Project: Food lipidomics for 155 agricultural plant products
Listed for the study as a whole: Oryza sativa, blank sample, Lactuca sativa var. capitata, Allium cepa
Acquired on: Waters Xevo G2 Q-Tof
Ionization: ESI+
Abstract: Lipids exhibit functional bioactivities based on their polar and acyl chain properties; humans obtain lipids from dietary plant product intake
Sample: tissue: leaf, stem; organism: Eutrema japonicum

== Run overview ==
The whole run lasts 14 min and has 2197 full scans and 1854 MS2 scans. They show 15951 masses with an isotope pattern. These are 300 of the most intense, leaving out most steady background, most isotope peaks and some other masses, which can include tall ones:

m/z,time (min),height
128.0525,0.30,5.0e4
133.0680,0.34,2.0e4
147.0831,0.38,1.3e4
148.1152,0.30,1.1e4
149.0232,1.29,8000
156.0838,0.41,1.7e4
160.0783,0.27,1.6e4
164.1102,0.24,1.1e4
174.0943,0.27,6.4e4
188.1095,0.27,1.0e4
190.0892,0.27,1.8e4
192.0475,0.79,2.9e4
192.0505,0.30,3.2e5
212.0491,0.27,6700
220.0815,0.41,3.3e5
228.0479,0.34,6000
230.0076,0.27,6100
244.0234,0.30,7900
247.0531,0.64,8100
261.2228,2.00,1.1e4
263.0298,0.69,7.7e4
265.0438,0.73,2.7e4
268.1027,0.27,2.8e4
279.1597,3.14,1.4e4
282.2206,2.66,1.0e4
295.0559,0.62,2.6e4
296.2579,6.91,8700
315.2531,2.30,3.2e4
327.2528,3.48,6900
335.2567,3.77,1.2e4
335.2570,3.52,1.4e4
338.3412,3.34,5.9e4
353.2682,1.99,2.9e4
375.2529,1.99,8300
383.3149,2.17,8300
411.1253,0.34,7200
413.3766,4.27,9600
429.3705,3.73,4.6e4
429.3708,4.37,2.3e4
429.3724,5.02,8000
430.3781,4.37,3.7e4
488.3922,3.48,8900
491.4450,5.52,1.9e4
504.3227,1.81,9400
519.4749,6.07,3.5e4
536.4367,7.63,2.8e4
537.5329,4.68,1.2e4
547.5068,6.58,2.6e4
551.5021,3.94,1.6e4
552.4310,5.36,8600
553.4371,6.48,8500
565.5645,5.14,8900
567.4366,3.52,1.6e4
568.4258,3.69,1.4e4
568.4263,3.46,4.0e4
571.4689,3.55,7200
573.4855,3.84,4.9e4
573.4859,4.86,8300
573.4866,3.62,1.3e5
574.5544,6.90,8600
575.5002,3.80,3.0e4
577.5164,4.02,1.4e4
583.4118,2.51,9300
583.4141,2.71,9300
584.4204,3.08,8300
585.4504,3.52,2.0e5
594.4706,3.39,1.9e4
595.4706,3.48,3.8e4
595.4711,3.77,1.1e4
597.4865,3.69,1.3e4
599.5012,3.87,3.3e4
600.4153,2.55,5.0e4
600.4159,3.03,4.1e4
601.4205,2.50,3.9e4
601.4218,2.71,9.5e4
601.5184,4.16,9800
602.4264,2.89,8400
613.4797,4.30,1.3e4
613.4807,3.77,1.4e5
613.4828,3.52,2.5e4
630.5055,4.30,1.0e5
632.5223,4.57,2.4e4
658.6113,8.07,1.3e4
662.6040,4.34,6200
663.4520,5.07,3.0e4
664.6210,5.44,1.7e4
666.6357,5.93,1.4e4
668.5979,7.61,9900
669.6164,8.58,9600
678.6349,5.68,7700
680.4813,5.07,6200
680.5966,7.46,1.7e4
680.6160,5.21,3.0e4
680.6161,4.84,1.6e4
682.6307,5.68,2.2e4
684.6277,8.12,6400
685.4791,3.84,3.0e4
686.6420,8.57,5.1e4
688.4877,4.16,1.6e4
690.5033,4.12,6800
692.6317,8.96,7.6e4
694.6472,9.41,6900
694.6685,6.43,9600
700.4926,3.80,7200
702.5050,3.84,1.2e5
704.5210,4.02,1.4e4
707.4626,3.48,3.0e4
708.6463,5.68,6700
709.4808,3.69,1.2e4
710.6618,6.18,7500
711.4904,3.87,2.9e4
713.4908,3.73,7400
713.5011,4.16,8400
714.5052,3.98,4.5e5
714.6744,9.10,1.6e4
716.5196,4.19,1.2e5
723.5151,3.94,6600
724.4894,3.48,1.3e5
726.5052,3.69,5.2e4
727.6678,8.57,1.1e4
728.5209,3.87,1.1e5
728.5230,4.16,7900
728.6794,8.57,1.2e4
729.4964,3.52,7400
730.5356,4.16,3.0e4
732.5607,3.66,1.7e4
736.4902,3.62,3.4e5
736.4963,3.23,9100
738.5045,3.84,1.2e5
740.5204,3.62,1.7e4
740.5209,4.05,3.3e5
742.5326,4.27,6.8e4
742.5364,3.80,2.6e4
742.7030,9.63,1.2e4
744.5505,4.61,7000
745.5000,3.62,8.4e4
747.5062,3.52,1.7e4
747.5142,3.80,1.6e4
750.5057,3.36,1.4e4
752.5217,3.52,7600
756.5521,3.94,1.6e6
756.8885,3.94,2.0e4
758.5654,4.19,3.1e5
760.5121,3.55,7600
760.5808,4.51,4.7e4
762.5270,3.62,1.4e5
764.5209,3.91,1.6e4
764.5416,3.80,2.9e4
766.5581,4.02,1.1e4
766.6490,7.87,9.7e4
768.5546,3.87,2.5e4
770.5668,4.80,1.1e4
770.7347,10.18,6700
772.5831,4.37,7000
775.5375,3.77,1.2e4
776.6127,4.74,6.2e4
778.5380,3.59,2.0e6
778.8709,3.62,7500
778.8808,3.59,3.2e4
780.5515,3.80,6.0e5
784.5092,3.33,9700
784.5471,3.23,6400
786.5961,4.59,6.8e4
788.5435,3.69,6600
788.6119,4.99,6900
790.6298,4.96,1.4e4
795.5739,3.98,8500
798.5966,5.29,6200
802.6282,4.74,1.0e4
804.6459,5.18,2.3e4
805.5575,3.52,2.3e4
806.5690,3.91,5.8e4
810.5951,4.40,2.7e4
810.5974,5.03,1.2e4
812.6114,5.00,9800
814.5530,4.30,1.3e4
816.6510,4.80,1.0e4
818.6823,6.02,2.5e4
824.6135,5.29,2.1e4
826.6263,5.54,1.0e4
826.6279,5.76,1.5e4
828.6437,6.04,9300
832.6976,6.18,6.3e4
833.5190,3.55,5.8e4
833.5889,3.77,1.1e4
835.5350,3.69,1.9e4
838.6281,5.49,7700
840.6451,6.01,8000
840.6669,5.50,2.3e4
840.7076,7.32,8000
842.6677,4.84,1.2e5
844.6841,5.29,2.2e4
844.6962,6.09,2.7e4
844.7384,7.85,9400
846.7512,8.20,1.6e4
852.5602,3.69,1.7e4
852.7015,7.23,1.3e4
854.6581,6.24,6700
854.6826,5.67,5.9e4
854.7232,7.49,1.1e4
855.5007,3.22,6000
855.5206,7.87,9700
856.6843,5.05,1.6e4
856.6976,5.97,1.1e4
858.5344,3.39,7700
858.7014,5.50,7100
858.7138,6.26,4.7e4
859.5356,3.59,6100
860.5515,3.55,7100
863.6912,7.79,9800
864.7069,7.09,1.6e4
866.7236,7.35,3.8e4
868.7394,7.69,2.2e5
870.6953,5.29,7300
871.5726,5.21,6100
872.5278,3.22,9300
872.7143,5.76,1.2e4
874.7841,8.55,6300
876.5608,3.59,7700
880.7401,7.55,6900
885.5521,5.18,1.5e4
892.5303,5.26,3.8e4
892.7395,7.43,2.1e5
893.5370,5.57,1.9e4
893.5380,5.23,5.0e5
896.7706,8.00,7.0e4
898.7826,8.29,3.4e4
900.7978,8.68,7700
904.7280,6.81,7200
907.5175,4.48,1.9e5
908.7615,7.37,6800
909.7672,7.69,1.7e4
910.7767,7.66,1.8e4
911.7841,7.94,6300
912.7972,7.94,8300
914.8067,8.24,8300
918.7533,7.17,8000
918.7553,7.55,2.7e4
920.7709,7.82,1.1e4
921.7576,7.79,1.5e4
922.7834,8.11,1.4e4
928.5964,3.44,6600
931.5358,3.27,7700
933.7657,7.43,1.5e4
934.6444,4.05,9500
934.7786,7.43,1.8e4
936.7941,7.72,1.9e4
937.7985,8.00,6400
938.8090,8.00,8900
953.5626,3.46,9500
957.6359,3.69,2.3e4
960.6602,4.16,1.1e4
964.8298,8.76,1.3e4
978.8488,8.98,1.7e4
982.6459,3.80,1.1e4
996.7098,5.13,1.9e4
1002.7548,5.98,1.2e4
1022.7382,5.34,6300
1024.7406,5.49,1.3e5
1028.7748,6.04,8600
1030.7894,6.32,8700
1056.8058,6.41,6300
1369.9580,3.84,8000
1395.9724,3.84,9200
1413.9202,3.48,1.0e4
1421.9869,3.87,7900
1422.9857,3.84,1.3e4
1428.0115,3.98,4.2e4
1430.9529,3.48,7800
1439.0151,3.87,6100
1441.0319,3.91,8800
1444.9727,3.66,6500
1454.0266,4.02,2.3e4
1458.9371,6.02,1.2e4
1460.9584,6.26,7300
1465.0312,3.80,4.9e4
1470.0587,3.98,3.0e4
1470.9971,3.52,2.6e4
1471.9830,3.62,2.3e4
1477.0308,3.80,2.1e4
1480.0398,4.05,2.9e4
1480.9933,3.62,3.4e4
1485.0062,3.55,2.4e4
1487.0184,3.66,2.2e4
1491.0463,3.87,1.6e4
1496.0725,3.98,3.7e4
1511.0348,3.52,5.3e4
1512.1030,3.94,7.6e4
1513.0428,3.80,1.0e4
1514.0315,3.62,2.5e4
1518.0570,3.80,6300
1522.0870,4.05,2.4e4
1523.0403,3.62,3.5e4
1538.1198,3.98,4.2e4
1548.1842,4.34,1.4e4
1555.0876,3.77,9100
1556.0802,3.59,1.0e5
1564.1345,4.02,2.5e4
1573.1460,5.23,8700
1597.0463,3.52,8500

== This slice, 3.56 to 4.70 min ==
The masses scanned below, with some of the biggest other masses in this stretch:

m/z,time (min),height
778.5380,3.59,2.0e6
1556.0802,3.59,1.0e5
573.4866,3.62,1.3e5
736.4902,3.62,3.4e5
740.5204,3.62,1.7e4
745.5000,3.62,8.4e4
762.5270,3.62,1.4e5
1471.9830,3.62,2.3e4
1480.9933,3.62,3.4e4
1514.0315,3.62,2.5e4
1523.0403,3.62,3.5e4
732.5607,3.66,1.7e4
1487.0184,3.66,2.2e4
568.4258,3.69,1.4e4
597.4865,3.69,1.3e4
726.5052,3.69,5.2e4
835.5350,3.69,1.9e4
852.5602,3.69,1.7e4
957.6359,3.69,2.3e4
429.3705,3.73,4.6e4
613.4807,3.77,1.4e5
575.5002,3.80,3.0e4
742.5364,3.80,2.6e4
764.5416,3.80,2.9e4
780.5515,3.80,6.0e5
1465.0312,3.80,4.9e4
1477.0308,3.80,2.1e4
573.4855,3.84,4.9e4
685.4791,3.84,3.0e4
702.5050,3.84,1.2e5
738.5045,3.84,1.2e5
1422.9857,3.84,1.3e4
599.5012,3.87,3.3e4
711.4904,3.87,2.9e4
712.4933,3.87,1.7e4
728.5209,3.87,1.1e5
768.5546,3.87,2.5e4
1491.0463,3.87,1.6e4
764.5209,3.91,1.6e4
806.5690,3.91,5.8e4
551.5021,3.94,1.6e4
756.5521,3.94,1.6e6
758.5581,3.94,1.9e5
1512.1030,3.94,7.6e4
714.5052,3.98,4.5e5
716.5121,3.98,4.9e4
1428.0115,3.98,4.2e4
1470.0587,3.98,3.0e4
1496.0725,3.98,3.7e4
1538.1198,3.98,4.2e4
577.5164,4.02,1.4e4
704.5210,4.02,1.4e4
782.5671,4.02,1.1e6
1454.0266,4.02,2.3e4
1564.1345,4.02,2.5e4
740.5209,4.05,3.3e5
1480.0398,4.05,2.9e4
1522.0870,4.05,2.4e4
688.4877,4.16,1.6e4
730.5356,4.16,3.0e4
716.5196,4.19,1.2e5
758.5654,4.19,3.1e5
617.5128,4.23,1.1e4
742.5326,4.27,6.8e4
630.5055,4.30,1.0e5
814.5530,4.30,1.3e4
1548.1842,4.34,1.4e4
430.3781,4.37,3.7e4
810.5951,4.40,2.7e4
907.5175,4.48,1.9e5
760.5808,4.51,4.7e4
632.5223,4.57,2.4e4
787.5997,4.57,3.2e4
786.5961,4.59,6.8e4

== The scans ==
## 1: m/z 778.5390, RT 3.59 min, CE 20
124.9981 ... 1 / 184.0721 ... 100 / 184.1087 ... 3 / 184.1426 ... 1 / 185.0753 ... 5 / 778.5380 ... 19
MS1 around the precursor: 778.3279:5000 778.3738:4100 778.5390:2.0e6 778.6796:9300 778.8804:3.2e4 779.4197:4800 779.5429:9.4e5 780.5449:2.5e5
Lipid: PC 36:6 (C44H76NO8P, [M+H]+). Only the total of carbons and double bonds is known.
Annotated peaks:
m/z 184.0721 C5H15NO4P+
m/z 778.5380 C44H77NO8P+ (precursor)

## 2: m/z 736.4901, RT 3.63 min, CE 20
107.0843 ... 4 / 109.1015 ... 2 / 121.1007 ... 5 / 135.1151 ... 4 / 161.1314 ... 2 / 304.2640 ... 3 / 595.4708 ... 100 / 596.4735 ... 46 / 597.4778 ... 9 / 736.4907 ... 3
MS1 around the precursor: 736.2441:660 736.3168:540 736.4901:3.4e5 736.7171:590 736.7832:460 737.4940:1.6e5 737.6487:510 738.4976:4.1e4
PE 36:6, C41H70NO8P, [M+H]+; phosphatidylethanolamine by its class-specific fragments. Only the total of carbons and double bonds is known.
Annotated peaks:
m/z 107.0843 C8H11+
m/z 135.1151 C10H15+
m/z 736.4907 C41H71NO8P+ (precursor)

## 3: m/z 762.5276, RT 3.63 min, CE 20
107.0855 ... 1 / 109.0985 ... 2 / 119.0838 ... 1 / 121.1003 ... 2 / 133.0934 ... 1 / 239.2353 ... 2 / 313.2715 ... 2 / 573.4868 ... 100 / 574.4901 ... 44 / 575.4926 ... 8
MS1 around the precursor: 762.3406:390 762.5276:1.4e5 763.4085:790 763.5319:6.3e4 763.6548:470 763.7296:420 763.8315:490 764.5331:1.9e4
Composition C40H77NO10P+; not identified further.
Annotated peaks:
m/z 573.4868 C37H65O4+

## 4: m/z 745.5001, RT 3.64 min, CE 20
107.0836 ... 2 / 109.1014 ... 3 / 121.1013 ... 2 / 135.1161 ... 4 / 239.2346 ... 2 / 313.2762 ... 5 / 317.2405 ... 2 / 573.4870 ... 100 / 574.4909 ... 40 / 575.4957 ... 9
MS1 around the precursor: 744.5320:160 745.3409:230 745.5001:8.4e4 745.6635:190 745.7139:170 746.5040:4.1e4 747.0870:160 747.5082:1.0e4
C40H74O10P+; most likely C40H73O10P as [M+H]+. No structure assigned.
Annotated peaks:
m/z 313.2762 C19H37O3+
m/z 573.4870 C37H65O4+

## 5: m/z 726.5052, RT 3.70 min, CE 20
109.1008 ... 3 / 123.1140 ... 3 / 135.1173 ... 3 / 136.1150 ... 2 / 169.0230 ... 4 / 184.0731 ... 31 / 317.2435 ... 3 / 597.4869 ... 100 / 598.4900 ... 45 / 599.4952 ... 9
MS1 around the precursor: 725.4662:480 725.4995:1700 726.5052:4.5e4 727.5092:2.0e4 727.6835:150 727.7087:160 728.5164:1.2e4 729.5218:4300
Composition C40H73NO8P+; not identified further.
Annotated peaks:
m/z 184.0731 C5H15NO4P+

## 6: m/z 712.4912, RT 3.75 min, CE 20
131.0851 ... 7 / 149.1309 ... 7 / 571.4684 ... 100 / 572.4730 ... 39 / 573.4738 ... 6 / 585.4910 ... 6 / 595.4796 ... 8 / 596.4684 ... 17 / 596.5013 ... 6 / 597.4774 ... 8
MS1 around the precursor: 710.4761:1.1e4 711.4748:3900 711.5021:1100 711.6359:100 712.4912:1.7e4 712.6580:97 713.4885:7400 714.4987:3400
phosphatidylethanolamine; PE 34:4; C39H70NO8P; [M+H]+. Sum composition; the individual chains are not resolved.
Annotated peaks:
m/z 131.0851 C10H11+
m/z 149.1309 C11H17+
m/z 571.4684 C37H63O4+
m/z 585.4910 C38H65O4+

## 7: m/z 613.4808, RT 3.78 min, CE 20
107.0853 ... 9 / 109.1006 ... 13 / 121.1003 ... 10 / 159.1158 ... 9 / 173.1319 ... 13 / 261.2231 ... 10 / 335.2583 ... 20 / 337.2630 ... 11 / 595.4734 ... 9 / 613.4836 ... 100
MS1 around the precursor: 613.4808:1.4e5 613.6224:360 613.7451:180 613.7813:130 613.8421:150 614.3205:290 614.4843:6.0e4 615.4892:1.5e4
C39H65O5+; most likely C39H64O5 as [M+H]+. No structure assigned.
Annotated peaks:
m/z 107.0853 C8H11+
m/z 109.1006 C8H13+
m/z 159.1158 C12H15+
m/z 173.1319 C13H17+
m/z 261.2231 C18H29O+
m/z 335.2583 C21H35O3+
m/z 595.4734 C39H63O4+ loss of H2O
m/z 613.4836 C39H65O5+ (precursor)

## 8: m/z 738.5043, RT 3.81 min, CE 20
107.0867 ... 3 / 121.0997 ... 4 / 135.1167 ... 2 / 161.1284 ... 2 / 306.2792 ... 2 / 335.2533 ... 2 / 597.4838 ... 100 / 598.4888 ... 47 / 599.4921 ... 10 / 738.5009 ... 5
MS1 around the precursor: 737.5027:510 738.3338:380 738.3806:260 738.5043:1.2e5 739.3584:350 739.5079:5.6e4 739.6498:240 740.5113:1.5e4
[M+H]+ of PE 36:5, C41H72NO8P (rule-based lipid annotation).

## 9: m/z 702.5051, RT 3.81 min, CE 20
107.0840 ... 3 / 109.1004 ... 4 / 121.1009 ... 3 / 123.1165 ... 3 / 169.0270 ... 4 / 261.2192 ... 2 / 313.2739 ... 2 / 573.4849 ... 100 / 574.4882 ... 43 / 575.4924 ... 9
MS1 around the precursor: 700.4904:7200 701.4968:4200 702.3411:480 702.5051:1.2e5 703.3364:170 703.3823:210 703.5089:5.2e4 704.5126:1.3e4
Composition C38H73NO8P+; not identified further.
Annotated peaks:
m/z 109.1004 C8H13+

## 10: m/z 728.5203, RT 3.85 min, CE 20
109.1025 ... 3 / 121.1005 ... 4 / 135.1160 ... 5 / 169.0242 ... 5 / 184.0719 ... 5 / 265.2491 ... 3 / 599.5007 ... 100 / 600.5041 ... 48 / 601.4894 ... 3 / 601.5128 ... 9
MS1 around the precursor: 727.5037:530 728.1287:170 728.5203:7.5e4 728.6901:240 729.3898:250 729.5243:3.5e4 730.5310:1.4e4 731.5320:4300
[M+NH4]+ of C40H71O8P; a weak lead is CCCCCC=CCC=CCCCCCCCC(=O)OCC(COP(=O)(O)OC)OC(=O)CCCCCCCC=CCC=CCCCCC or something close to it.
Annotated peaks:
m/z 135.1160 C10H15+
m/z 169.0242 C4H10O5P+
m/z 184.0719 C5H15NO4P+

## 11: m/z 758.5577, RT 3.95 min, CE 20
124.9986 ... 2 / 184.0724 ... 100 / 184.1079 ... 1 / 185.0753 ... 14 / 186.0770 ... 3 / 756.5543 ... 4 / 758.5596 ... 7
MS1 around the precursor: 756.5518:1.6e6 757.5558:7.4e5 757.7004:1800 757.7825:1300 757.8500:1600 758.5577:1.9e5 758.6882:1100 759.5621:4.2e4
Likely the lipid PC 34:3 (C42H78NO8P, [M+H]+). The selected precursor is its M+2 isotope peak.

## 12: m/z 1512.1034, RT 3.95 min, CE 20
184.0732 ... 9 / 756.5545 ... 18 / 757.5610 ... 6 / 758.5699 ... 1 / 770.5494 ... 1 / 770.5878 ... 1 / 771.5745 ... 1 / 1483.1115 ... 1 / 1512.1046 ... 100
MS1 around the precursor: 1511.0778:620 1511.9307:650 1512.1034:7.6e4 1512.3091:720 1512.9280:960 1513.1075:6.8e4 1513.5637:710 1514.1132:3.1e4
Composition C84H157N2O16P2+; not identified further. This ion alone may not settle the call.

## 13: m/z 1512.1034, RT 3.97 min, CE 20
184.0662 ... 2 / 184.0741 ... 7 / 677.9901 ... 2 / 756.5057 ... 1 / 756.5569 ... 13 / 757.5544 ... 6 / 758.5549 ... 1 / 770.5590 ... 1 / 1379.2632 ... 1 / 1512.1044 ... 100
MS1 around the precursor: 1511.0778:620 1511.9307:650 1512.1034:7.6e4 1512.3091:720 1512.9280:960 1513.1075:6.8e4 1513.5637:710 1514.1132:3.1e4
Best ion formula, uncertain: C84H157N2O16P2+. This ion alone may not settle the call.

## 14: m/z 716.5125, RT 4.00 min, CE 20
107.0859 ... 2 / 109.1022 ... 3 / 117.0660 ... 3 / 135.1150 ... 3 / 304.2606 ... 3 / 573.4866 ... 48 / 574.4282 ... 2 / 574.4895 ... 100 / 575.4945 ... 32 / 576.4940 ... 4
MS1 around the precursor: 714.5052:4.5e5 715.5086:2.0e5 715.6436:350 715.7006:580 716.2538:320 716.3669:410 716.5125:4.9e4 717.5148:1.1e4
Best ion formula, uncertain: C39H73NO8P+. The selected precursor is its M+2 isotope peak.

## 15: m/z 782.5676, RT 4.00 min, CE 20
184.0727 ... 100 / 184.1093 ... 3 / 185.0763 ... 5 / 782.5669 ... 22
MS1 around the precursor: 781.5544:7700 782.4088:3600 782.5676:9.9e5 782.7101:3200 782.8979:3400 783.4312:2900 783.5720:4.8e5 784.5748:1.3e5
C44H81NO8P+; most likely C44H80NO8P as [M+H]+. No structure assigned.
Annotated peaks:
m/z 184.0727 C5H15NO4P+
m/z 782.5669 C44H81NO8P+ (precursor)

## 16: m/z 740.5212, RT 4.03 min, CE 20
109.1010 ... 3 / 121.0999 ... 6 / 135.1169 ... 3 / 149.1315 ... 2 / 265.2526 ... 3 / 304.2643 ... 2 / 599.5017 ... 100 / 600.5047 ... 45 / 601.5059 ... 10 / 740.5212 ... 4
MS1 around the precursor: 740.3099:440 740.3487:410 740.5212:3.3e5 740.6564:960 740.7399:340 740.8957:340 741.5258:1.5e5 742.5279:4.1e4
[M+H]+ of PE 36:4, C41H74NO8P (rule-based lipid annotation).
Annotated peaks:
m/z 599.5017 C39H67O4+
m/z 740.5212 C41H75NO8P+ (precursor)

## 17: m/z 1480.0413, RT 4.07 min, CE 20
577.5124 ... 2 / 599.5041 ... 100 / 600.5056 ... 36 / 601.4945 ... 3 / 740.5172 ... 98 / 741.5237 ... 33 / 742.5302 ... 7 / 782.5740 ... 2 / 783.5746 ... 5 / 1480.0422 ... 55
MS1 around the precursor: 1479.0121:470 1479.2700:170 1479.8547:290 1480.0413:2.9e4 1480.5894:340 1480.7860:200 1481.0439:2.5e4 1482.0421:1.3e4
Appears at about the same time as scan 16, and the two masses fit one molecule, C41H74NO8P, as [M+H]+ there and [2M+H]+ here. The ion is then C82H149N2O16P2+.

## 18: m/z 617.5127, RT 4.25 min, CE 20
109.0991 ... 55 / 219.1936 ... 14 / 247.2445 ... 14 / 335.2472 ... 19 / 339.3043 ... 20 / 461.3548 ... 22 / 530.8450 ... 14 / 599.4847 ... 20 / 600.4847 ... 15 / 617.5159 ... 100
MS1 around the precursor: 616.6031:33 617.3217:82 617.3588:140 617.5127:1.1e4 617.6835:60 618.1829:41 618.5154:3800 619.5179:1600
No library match. Formula: undetermined. Mass differences fit NH3 to 600.4847.

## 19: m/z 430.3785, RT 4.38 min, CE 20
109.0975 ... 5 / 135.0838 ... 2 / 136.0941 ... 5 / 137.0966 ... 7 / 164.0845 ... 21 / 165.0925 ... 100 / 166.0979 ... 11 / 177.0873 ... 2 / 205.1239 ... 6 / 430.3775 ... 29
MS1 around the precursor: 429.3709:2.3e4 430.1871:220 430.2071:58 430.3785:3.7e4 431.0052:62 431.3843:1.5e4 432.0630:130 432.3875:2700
Best ion formula, uncertain: C29H49O2+. The selected precursor is its M+1 isotope peak.

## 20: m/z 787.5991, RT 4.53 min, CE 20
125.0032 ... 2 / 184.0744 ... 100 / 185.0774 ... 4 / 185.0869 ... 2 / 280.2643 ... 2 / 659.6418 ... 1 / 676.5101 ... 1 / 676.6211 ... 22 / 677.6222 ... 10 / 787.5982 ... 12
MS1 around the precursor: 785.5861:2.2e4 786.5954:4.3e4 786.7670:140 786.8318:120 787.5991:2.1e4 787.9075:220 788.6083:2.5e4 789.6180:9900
Composition C44H85NO8P+; not identified further. The selected precursor is its M+1 isotope peak.

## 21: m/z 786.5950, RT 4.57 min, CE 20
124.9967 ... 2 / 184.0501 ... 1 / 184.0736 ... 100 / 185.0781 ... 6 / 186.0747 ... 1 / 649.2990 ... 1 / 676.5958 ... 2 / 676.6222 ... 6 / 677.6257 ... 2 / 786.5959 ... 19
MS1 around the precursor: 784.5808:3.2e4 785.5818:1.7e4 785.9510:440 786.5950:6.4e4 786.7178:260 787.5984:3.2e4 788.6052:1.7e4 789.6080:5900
phosphatidylcholine; PC 36:2; C44H84NO8P; [M+H]+. Only the total of carbons and double bonds is known.

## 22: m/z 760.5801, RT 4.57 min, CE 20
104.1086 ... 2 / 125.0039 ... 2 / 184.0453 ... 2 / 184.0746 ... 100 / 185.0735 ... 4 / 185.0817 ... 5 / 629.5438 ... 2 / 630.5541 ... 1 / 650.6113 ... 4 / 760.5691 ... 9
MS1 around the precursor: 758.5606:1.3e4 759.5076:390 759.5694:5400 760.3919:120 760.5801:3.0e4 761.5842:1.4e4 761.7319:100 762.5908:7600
Fragments are those of a phosphatidylcholine. Mass fits PC 34:1, C42H82NO8P, as [M+H]+.
Annotated peaks:
m/z 185.0817 C9H13O4+
m/z 650.6113 C41H80NO4+

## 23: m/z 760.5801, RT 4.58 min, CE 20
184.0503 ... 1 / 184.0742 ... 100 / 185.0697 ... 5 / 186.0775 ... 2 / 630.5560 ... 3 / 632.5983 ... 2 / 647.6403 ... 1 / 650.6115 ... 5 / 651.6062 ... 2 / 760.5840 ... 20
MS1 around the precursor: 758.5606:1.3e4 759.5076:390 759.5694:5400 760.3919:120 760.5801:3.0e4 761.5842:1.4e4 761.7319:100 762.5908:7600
phosphatidylcholine; PC 34:1; C42H82NO8P; [M+H]+. Sum composition; the individual chains are not resolved.
Annotated peaks:
m/z 650.6115 C41H80NO4+
m/z 760.5840 C42H83NO8P+ (precursor)

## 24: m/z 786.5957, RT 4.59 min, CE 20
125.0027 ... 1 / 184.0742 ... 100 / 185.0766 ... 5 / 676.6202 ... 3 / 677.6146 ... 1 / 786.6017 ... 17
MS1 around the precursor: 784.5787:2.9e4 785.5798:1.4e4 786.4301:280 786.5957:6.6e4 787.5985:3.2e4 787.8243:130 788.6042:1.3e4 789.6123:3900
Lipid: PC 36:2 (C44H84NO8P, [M+H]+). Sum composition; the individual chains are not resolved.

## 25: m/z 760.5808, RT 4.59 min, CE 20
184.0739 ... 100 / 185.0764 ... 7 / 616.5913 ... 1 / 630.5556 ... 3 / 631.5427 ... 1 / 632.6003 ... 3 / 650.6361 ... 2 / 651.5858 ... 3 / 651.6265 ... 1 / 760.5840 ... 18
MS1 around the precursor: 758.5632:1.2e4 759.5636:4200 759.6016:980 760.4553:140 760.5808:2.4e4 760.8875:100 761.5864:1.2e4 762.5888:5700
Fragments are those of a phosphatidylcholine. Mass fits PC 34:1, C42H82NO8P, as [M+H]+. Sum composition; the individual chains are not resolved.

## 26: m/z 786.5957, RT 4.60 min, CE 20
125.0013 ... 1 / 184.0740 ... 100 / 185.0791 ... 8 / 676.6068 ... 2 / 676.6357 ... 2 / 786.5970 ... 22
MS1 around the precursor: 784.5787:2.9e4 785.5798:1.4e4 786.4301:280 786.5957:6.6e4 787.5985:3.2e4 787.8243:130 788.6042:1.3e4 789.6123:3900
PC 36:2, C44H84NO8P, [M+H]+; phosphatidylcholine by its class-specific fragments. Sum composition; the individual chains are not resolved.

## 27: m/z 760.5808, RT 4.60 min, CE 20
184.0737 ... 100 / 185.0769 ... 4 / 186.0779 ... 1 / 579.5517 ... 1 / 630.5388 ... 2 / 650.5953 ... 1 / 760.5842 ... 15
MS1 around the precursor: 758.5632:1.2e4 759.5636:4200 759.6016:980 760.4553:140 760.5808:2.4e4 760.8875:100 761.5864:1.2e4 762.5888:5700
PC 34:1, C42H82NO8P, [M+H]+; phosphatidylcholine by its class-specific fragments. Sum composition; the individual chains are not resolved.

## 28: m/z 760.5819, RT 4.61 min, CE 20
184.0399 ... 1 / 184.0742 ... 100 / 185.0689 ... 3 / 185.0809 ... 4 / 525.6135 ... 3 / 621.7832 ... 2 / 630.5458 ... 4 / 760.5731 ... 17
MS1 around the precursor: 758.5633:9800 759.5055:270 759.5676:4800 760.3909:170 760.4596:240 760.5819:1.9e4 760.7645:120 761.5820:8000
Level 3: PC 34:1 | C42H82NO8P | [M+H]+. Only the total of carbons and double bonds is known.
Annotated peaks:
m/z 185.0809 C9H13O4+

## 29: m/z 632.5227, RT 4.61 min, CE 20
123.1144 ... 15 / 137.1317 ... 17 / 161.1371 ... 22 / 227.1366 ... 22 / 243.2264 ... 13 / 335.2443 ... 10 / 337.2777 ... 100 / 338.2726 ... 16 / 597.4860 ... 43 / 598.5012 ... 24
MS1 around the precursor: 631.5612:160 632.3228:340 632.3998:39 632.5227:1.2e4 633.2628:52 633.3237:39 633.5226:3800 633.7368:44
Composition C39H70NO5+; not identified further. Likely class: Glycerolipids.
Annotated peaks:
m/z 137.1317 C10H17+
m/z 338.2726 C20H36NO3+
m/z 597.4860 C39H65O4+ loss of H2O + NH3

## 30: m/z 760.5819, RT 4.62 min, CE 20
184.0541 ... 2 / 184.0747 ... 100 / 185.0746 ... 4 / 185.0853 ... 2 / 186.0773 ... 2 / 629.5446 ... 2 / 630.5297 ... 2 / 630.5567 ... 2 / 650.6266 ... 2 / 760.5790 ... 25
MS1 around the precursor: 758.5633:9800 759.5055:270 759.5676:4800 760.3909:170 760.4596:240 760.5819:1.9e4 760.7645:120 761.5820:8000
Lipid: PC 34:1 (C42H82NO8P, [M+H]+). Sum composition; the individual chains are not resolved.

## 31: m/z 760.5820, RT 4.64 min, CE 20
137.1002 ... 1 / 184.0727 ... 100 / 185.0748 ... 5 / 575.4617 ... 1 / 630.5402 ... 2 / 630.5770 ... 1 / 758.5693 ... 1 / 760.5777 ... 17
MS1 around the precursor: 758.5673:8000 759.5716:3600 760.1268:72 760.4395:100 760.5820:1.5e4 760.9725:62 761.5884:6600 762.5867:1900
Level 3: PC 34:1 | C42H82NO8P | [M+H]+.
Annotated peaks:
m/z 184.0727 C5H15NO4P+
m/z 760.5777 C42H83NO8P+ (precursor)

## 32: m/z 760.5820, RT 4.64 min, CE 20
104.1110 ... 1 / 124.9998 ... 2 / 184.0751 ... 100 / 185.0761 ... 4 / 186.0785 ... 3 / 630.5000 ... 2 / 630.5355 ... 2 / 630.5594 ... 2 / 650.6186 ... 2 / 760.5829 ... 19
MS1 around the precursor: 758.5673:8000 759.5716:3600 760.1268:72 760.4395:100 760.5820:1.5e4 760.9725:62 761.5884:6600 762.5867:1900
Lipid: PC 34:1 (C42H82NO8P, [M+H]+). Sum composition; the individual chains are not resolved.

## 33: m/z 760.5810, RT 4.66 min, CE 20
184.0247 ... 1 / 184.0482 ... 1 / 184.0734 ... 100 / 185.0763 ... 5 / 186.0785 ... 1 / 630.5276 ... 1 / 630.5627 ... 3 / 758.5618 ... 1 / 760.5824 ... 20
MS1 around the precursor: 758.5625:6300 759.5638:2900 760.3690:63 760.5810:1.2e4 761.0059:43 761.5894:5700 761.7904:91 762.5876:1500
Lipid: PC 34:1 (C42H82NO8P, [M+H]+).
Annotated peaks:
m/z 184.0734 C5H15NO4P+
m/z 760.5824 C42H83NO8P+ (precursor)

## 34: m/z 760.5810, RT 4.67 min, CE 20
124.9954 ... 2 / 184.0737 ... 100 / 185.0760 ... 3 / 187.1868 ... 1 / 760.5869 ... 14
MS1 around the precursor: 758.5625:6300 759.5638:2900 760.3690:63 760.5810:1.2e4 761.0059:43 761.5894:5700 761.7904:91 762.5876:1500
C42H83NO8P+; most likely C42H82NO8P as [M+H]+. No structure assigned.

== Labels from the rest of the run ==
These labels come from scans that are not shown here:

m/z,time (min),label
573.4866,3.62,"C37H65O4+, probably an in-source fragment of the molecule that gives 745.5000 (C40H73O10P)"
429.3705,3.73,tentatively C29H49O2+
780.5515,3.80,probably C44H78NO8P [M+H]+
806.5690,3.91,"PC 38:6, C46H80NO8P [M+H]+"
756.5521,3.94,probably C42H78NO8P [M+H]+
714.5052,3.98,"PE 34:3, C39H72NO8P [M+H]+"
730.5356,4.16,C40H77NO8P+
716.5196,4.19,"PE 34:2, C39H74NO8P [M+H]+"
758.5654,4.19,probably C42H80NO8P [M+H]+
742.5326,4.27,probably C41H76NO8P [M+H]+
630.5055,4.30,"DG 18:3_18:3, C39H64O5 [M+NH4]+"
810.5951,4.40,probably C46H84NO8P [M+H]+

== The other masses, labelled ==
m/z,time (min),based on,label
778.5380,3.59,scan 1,"PC 36:6, C44H76NO8P [M+H]+"
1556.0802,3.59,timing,probably [2M+H]+ of the molecule that gives 778.5380 (PC 36:6)
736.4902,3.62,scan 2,"PE 36:6, C41H70NO8P [M+H]+"
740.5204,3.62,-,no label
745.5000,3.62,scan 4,probably C40H73O10P [M+H]+
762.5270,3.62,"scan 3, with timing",probably [M+NH4]+ of the molecule that gives 745.5000 (C40H73O10P)
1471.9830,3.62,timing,probably [2M+H]+ of the molecule that gives 736.4902 (PE 36:6)
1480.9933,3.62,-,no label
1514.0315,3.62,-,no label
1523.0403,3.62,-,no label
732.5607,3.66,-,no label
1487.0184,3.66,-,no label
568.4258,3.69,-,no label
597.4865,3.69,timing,probably an in-source fragment of the molecule that gives 726.5052 (C40H73NO8P+)
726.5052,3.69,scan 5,C40H73NO8P+
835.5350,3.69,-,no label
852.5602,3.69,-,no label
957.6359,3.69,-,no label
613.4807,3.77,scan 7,probably C39H64O5 [M+H]+
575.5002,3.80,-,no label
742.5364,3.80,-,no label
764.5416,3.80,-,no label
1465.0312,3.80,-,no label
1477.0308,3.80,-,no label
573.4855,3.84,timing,probably an in-source fragment of the molecule that gives 702.5050 (C38H73NO8P+)
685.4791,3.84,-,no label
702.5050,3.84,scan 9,C38H73NO8P+
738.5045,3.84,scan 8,"PE 36:5, C41H72NO8P [M+H]+"
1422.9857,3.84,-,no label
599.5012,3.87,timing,probably an in-source fragment of the molecule that gives 728.5209 (C40H71O8P)
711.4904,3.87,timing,probably [M+H]+ of the molecule that gives 728.5209 (C40H71O8P)
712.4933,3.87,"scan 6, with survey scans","probably an isotope peak of 711.4904, and not the ion that its scan alone suggests"
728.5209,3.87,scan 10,"tentatively CCCCCC=CCC=CCCCCCCCC(=O)OCC(COP(=O)(O)OC)OC(=O)CCCCCCCC=CCC=CCCCCC or an isomer, C40H71O8P [M+NH4]+"
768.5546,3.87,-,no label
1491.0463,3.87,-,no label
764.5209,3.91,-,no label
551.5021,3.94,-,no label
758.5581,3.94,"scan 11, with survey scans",probably an isotope peak of 756.5521
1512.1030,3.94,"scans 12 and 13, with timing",probably [2M+H]+ of the molecule that gives 756.5521 (C42H78NO8P)
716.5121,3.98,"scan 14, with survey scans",probably an isotope peak of 714.5052
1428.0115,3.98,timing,probably [2M+H]+ of the molecule that gives 714.5052 (PE 34:3)
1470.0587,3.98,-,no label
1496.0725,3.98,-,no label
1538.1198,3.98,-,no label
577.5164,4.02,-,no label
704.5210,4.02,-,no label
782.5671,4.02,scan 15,probably C44H80NO8P [M+H]+
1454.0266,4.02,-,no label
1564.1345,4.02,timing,probably [2M+H]+ of the molecule that gives 782.5671 (C44H80NO8P)
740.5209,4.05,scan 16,"PE 36:4, C41H74NO8P [M+H]+"
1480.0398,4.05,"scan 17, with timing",probably [2M+H]+ of the molecule that gives 740.5209 (PE 36:4)
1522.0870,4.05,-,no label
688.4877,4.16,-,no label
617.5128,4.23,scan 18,no label
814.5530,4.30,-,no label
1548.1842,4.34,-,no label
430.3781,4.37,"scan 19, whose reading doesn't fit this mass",no label
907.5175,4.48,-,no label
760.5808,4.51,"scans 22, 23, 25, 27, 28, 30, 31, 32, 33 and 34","PC 34:1, C42H82NO8P [M+H]+"
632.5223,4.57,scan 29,C39H70NO5+
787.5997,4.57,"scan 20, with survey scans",probably an isotope peak of 786.5961
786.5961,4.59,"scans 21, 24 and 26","PC 36:2, C44H84NO8P [M+H]+"

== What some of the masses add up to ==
- At 3.59 min, 2 masses probably come from one molecule, PC 36:6 (C44H76NO8P): 778.5380 [M+H]+ and 1556.0802 [2M+H]+.
- At 3.62 min, 2 masses probably come from one molecule, PE 36:6 (C41H70NO8P): 736.4902 [M+H]+ and 1471.9830 [2M+H]+.
- At 3.62 min, 3 masses probably come from one molecule, C40H73O10P: 745.5000 [M+H]+, 762.5270 [M+NH4]+ and 573.4866 fragment.
- At 3.87 min, 3 masses probably come from one molecule, tentatively CCCCCC=CCC=CCCCCCCCC(=O)OCC(COP(=O)(O)OC)OC(=O)CCCCCCCC=CCC=CCCCCC or an isomer (C40H71O8P): 728.5209 [M+NH4]+, 711.4904 [M+H]+ and 599.5012 fragment.
- At 3.94 min, 2 masses probably come from one molecule, C42H78NO8P: 756.5521 [M+H]+ and 1512.1030 [2M+H]+.
- At 3.98 min, 2 masses probably come from one molecule, PE 34:3 (C39H72NO8P): 714.5052 [M+H]+ and 1428.0115 [2M+H]+.
- At 4.02 min, 2 masses probably come from one molecule, C44H80NO8P: 782.5671 [M+H]+ and 1564.1345 [2M+H]+.
- At 4.05 min, 2 masses probably come from one molecule, PE 36:4 (C41H74NO8P): 740.5209 [M+H]+ and 1480.0398 [2M+H]+.